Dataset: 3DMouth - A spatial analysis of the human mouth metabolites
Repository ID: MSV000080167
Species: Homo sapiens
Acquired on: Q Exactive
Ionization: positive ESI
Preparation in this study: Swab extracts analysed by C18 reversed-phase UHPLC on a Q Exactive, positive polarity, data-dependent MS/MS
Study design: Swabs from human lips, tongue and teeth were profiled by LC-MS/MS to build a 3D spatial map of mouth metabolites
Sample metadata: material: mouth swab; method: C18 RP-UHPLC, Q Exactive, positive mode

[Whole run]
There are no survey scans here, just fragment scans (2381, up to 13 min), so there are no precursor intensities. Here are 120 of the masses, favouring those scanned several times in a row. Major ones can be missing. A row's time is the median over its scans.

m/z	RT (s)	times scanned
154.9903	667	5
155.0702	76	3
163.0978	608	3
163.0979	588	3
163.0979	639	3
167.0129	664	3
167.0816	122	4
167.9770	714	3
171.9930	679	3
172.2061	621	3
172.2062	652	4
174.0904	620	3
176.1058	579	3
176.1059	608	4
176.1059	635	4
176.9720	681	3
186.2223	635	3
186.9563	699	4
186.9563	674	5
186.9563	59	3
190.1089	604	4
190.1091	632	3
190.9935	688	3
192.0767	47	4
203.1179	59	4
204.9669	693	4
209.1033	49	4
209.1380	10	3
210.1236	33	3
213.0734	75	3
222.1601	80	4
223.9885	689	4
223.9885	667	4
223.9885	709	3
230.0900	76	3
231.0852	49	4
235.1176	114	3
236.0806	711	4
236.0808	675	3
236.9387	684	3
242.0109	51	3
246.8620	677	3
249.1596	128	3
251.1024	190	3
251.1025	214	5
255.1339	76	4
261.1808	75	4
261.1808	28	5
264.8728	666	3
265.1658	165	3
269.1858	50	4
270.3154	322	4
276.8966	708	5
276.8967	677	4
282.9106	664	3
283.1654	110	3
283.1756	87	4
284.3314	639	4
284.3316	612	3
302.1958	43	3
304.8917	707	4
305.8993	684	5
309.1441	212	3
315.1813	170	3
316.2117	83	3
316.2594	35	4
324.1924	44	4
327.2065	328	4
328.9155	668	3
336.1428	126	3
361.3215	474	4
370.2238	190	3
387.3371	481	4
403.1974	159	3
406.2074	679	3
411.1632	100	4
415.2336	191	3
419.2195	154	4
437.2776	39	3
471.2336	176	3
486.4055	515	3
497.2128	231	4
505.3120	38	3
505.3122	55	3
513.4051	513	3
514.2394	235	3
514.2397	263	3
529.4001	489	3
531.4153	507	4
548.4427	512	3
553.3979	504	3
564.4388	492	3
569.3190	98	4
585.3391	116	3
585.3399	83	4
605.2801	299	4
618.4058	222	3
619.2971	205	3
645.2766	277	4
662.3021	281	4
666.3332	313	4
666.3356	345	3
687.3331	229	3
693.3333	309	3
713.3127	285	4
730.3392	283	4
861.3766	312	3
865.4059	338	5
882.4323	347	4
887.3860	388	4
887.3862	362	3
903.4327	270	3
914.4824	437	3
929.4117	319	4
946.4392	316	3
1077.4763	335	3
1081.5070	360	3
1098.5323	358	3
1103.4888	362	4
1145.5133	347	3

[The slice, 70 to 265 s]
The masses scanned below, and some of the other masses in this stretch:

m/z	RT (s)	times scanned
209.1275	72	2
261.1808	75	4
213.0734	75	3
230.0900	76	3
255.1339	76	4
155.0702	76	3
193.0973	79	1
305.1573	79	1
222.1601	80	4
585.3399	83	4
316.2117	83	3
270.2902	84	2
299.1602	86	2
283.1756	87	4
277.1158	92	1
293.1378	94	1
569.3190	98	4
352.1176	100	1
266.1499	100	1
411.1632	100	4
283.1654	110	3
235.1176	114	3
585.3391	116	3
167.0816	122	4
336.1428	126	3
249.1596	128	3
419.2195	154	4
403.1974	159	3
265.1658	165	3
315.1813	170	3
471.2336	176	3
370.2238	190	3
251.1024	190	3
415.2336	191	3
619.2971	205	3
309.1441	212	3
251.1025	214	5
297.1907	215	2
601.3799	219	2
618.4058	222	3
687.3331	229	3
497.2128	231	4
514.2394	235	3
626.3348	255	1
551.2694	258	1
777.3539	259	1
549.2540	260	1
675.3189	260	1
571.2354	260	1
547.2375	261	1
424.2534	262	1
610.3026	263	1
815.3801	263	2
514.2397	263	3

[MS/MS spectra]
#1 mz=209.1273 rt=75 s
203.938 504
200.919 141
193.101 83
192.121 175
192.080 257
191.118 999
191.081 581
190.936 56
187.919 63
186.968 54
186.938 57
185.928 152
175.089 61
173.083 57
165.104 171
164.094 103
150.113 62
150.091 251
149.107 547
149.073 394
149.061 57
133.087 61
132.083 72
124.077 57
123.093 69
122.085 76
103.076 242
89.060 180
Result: Ion formula probably C11H17N2O2+. Estimated probability 0.59.
Peaks:
  191.118 C11H15N2O+ (loss of H2O)
  175.089 C10H11N2O+
  165.104 C9H13N2O+ (loss of C2H4O)
  150.091 C9H12NO+ (loss of C2H5NO)
  149.107 C9H13N2+ (loss of C2H4O2)
  149.073 C8H9N2O+ (loss of C3H8O)
  149.061 C9H9O2+ (loss of C2H8N2)
  132.083 C9H10N+ (loss of C2H7NO2)
  124.077 C7H10NO+ (loss of C4H7NO)
  123.093 C7H11N2+ (loss of C4H6O2)
  103.076 C5H11O2+

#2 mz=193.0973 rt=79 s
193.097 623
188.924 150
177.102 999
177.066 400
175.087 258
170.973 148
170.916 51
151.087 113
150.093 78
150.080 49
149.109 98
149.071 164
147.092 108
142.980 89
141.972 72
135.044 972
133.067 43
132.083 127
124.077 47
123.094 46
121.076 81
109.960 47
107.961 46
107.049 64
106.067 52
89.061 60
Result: Composition C10H13N2O2+; not identified further. Estimated probability 0.97.
Peaks:
  193.097 C10H13N2O2+ precursor
  177.066 C9H9N2O2+ (loss of CH4)
  175.087 C10H11N2O+ (loss of H2O)
  151.087 C8H11N2O+ (loss of C2H2O)
  150.093 C9H12NO+ (loss of HNCO)
  149.109 C9H13N2+ (loss of CO2)
  149.071 C8H9N2O+ (loss of C2H4O)
  147.092 C9H11N2+ (loss of CH2O2)
  135.044 C8H7O2+ (loss of C2H6N2)
  133.067 C9H9O+ (loss of CH4N2O)
  132.083 C9H10N+ (loss of CH3NO2)
  124.077 C7H10NO+ (loss of C3H3NO)
  123.094 C7H11N2+ (loss of C3H2O2)
  121.076 C7H9N2+ (loss of C3H4O2)
  107.049 C7H7O+ (loss of C3H6N2O)
  106.067 C7H8N+ (loss of C3H5NO2)

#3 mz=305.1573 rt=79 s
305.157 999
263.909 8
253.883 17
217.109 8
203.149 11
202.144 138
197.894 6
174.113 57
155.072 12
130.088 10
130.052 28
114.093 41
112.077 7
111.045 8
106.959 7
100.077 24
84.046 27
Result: Ion formula probably C12H26NaO7+. A better scan would help confirm this.

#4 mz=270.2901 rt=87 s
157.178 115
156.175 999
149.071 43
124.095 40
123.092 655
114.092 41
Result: Ion formula probably C16H36N3+. Estimated probability 0.61.
Peaks:
  156.175 C10H22N+

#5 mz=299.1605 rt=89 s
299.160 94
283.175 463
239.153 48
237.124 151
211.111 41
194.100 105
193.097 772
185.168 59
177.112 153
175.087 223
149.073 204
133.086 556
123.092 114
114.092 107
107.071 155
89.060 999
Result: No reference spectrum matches. Ranked ion formulas (unconfirmed): C14H23N2O5+ 0.14. Low-mass fragments fit 89.060 C4H9O2+.

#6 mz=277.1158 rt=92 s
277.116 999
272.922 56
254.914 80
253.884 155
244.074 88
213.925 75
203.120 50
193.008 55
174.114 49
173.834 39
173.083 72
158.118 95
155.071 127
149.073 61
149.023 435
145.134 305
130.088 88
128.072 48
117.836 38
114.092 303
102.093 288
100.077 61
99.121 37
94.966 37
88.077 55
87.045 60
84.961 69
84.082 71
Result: [M+Na]+ of C12H18N2O4; a weak lead is Cc1ccc(NC(=O)OCCOCCO)cc1N or something close to it. Estimated probability 0.50. Class: Benzene and substituted derivatives. Another ion of the same compound would help confirm this.
Peaks:
  277.116 C12H18N2NaO4+ precursor
  203.120 C12H15N2O+
  174.114 C8H16NO3+
  158.118 C8H16NO2+
  149.073 C8H9N2O+
  149.023 C8H5O3+
  130.088 C6H12NO2+
  128.072 C6H10NO2+
  114.092 C6H12NO+
  102.093 C5H12NO+
  100.077 C5H10NO+
  88.077 C4H10NO+
  87.045 C4H7O2+
  84.082 C5H10N+

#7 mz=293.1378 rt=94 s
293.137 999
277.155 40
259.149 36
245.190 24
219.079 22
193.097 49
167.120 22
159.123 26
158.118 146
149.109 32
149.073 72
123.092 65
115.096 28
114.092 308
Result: Ion formula probably C15H18N4NaO+. Another ion of the same compound would help confirm this. Estimated probability 0.73.
Peaks:
  293.137 C15H18N4NaO+ precursor
  167.120 C9H15N2O+
  149.109 C9H13N2+
  149.073 C8H9N2O+
  123.092 C7H11N2+
  114.092 C6H12NO+

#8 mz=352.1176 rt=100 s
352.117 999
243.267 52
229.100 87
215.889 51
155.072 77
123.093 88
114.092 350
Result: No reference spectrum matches. Ranked ion formulas (unconfirmed): C12H22N3O7S+ 0.12. Low-mass fragments fit 123.093 C7H11N2+.

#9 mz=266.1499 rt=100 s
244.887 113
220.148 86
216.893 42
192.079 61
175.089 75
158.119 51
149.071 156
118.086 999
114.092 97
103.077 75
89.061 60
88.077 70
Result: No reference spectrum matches. Ranked ion formulas (unconfirmed): C13H20N3O3+ 0.68. The first would be C13H19N3O3 as [M+H]+. Under C13H20N3O3+: peaks explained: 158.119 C8H16NO2+, 149.071 C8H9N2O+, 118.086 C5H12NO2+, 114.092 C6H12NO+, 103.077 C5H11O2+, 88.077 C4H10NO+.

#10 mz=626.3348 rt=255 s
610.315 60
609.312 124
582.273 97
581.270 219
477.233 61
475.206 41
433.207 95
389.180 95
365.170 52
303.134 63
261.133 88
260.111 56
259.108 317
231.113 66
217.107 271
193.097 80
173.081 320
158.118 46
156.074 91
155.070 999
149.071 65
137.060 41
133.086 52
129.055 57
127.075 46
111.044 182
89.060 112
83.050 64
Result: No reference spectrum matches. Formula: undetermined. Mass differences fit NH3 to 609.312. Low-mass fragments fit 89.060 C4H9O2+.

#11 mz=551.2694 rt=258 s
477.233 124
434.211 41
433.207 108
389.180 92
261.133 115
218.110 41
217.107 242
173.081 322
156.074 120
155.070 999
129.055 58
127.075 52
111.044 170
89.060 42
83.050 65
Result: Ion formula probably C25H43O13+. Another ion of the same compound would help confirm this. Estimated probability 0.90.
Peaks:
  477.233 C22H37O11+ (loss of C3H6O2)
  433.207 C20H33O10+
  389.180 C18H29O9+
  261.133 C12H21O6+
  217.107 C10H17O5+
  129.055 C6H9O3+
  127.075 C7H11O2+
  111.044 C6H7O2+
  89.060 C4H9O2+
  83.050 C5H7O+

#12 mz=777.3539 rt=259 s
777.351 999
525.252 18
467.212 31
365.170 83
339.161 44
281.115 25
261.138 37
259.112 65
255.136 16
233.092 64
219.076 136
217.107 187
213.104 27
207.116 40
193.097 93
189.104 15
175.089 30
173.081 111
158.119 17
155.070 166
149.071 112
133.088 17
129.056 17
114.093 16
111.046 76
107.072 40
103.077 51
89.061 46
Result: C36H57O18+; most likely C18H28O9 as [2M+H]+. No structure assigned. Another ion of the same compound would help confirm this. Estimated probability 0.78.
Peaks:
  777.351 C36H57O18+ precursor
  525.252 C23H41O13+
  467.212 C20H35O12+
  339.161 C21H23O4+
  281.115 C18H17O3+
  259.112 C19H15O+
  255.136 C17H19O2+
  217.107 C10H17O5+
  207.116 C16H15+
  133.088 C6H13O3+
  129.056 C6H9O3+
  111.046 C6H7O2+
  107.072 C4H11O3+
  103.077 C5H11O2+
  89.061 C4H9O2+

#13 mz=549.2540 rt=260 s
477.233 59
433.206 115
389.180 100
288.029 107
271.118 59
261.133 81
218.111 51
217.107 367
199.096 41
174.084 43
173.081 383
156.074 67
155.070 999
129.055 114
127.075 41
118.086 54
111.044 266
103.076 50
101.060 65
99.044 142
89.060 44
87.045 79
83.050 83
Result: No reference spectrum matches. Ranked ion formulas (unconfirmed): C25H41O13+ 0.47. Low-mass fragments fit 118.086 C5H12NO2+, 87.045 C4H7O2+.

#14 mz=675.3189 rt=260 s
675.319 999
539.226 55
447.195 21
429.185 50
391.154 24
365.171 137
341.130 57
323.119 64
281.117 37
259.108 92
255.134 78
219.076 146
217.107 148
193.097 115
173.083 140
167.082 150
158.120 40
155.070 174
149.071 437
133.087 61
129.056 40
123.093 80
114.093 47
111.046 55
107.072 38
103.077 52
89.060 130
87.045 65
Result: Composition C30H52NaO15+; not identified further. Another ion of the same compound would help confirm this. Estimated probability 0.91.
Peaks:
  675.319 C30H52NaO15+ precursor
  391.154 C15H28NaO10+
  255.134 C15H20NaO2+
  133.087 C6H13O3+
  129.056 C6H9O3+
  111.046 C6H7O2+
  107.072 C4H11O3+
  103.077 C5H11O2+
  89.060 C4H9O2+
  87.045 C4H7O2+

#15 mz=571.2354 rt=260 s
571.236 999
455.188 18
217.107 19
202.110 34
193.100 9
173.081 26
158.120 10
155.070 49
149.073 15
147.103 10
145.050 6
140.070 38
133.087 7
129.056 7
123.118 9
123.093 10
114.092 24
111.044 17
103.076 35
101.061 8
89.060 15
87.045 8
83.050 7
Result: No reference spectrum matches. Ranked ion formulas (unconfirmed): C22H39N2O15+ 0.10. Low-mass fragments fit 158.120 C8H16NO2+, 123.118 C9H15+, 123.093 C7H11N2+, 89.060 C4H9O2+, 87.045 C4H7O2+.

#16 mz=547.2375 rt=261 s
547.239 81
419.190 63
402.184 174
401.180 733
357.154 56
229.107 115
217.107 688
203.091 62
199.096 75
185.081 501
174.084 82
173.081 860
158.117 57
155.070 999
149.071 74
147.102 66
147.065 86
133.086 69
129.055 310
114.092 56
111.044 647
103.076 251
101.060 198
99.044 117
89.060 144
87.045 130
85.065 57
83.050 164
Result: Ion formula probably C25H39O13+. Estimated probability 0.61.
Peaks:
  547.239 C25H39O13+ precursor
  419.190 C19H31O10+
  401.180 C19H29O9+
  357.154 C17H25O8+
  229.107 C11H17O5+
  217.107 C10H17O5+
  203.091 C9H15O5+
  199.096 C10H15O4+
  185.081 C9H13O4+
  147.102 C7H15O3+
  147.065 C6H11O4+
  133.086 C6H13O3+
  129.055 C6H9O3+
  111.044 C6H7O2+
  103.076 C5H11O2+
  101.060 C5H9O2+
  99.044 C5H7O2+
  89.060 C4H9O2+
  87.045 C4H7O2+
  85.065 C5H9O+
  83.050 C5H7O+

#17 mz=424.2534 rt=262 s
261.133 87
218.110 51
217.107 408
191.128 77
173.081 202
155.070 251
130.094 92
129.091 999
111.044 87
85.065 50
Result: C19H38NO9+; most likely C19H34O9 as [M+NH4]+. No structure assigned. Estimated probability 0.87.
Peaks:
  261.133 C12H21O6+
  217.107 C10H17O5+
  191.128 C9H19O4+
  129.091 C7H13O2+
  111.044 C6H7O2+
  85.065 C5H9O+

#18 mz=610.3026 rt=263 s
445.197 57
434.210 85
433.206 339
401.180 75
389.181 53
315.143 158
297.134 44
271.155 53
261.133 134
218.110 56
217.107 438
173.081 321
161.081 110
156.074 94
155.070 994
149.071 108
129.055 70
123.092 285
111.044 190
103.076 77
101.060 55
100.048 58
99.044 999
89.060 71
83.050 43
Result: C27H48NO14+; most likely C27H44O14 as [M+NH4]+. No structure assigned. Estimated probability 0.81.
Peaks:
  433.206 C20H33O10+
  401.180 C19H29O9+
  389.181 C18H29O9+
  315.143 C15H23O7+
  297.134 C15H21O6+
  271.155 C14H23O5+
  261.133 C12H21O6+
  217.107 C10H17O5+
  161.081 C7H13O4+
  129.055 C6H9O3+
  111.044 C6H7O2+
  103.076 C5H11O2+
  101.060 C5H9O2+
  99.044 C5H7O2+
  89.060 C4H9O2+
  83.050 C5H7O+

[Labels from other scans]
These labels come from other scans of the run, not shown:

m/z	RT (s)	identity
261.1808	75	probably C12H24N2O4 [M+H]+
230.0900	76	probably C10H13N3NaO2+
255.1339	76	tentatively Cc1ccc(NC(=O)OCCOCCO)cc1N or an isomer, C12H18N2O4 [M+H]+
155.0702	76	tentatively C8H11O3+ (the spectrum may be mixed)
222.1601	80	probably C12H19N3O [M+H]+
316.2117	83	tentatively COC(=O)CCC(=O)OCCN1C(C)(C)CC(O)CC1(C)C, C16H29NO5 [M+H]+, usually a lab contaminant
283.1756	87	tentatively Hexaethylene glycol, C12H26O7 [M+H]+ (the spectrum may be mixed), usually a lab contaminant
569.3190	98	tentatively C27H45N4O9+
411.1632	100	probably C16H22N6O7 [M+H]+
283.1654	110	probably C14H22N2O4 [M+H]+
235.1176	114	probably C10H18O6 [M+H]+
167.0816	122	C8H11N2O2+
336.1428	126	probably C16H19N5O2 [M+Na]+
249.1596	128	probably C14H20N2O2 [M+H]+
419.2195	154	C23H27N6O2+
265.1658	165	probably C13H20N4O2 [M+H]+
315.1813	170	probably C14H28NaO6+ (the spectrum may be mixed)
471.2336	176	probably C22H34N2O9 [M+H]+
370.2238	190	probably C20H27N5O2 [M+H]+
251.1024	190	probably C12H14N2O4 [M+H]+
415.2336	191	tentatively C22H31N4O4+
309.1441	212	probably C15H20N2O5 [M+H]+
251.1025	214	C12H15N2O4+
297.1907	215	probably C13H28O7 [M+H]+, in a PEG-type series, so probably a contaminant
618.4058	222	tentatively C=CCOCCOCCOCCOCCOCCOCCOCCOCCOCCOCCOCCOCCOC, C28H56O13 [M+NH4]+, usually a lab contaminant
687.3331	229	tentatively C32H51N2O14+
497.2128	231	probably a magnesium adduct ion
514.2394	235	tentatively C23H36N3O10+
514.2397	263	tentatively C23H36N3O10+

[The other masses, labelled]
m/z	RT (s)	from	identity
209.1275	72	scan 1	tentatively C11H17N2O2+
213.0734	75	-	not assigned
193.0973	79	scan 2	C10H13N2O2+
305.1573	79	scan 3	tentatively C12H26NaO7+
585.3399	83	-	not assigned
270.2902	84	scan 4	tentatively C16H36N3+
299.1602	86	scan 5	not assigned
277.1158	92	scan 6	tentatively Cc1ccc(NC(=O)OCCOCCO)cc1N or an isomer, C12H18N2O4 [M+Na]+
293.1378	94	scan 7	tentatively C15H18N4NaO+
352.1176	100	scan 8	not assigned
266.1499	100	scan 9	not assigned
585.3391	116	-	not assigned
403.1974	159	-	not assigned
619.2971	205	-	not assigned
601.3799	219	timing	probably [M+H]+ of the molecule that gives 618.4058 (tentatively C=CCOCCOCCOCCOCCOCCOCCOCCOCCOCCOCCOCCOCCOC), usually a lab contaminant
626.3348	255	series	probably a PEG-type polymer or detergent, one of a series with steps of C2H4O
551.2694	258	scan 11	tentatively C25H43O13+
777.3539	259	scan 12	probably C18H28O9 [2M+H]+
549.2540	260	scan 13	not assigned
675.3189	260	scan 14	probably C30H52NaO15+
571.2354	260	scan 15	not assigned
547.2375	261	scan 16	tentatively C25H39O13+
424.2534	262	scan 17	probably C19H34O9 [M+NH4]+
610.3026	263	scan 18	probably C27H44O14 [M+NH4]+
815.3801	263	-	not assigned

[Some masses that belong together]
- At 222 s, 2 masses probably come from one molecule, tentatively C=CCOCCOCCOCCOCCOCCOCCOCCOCCOCCOCCOCCOCCOC (C28H56O13), usually a lab contaminant: 618.4058 [M+NH4]+ and 601.3799 [M+H]+.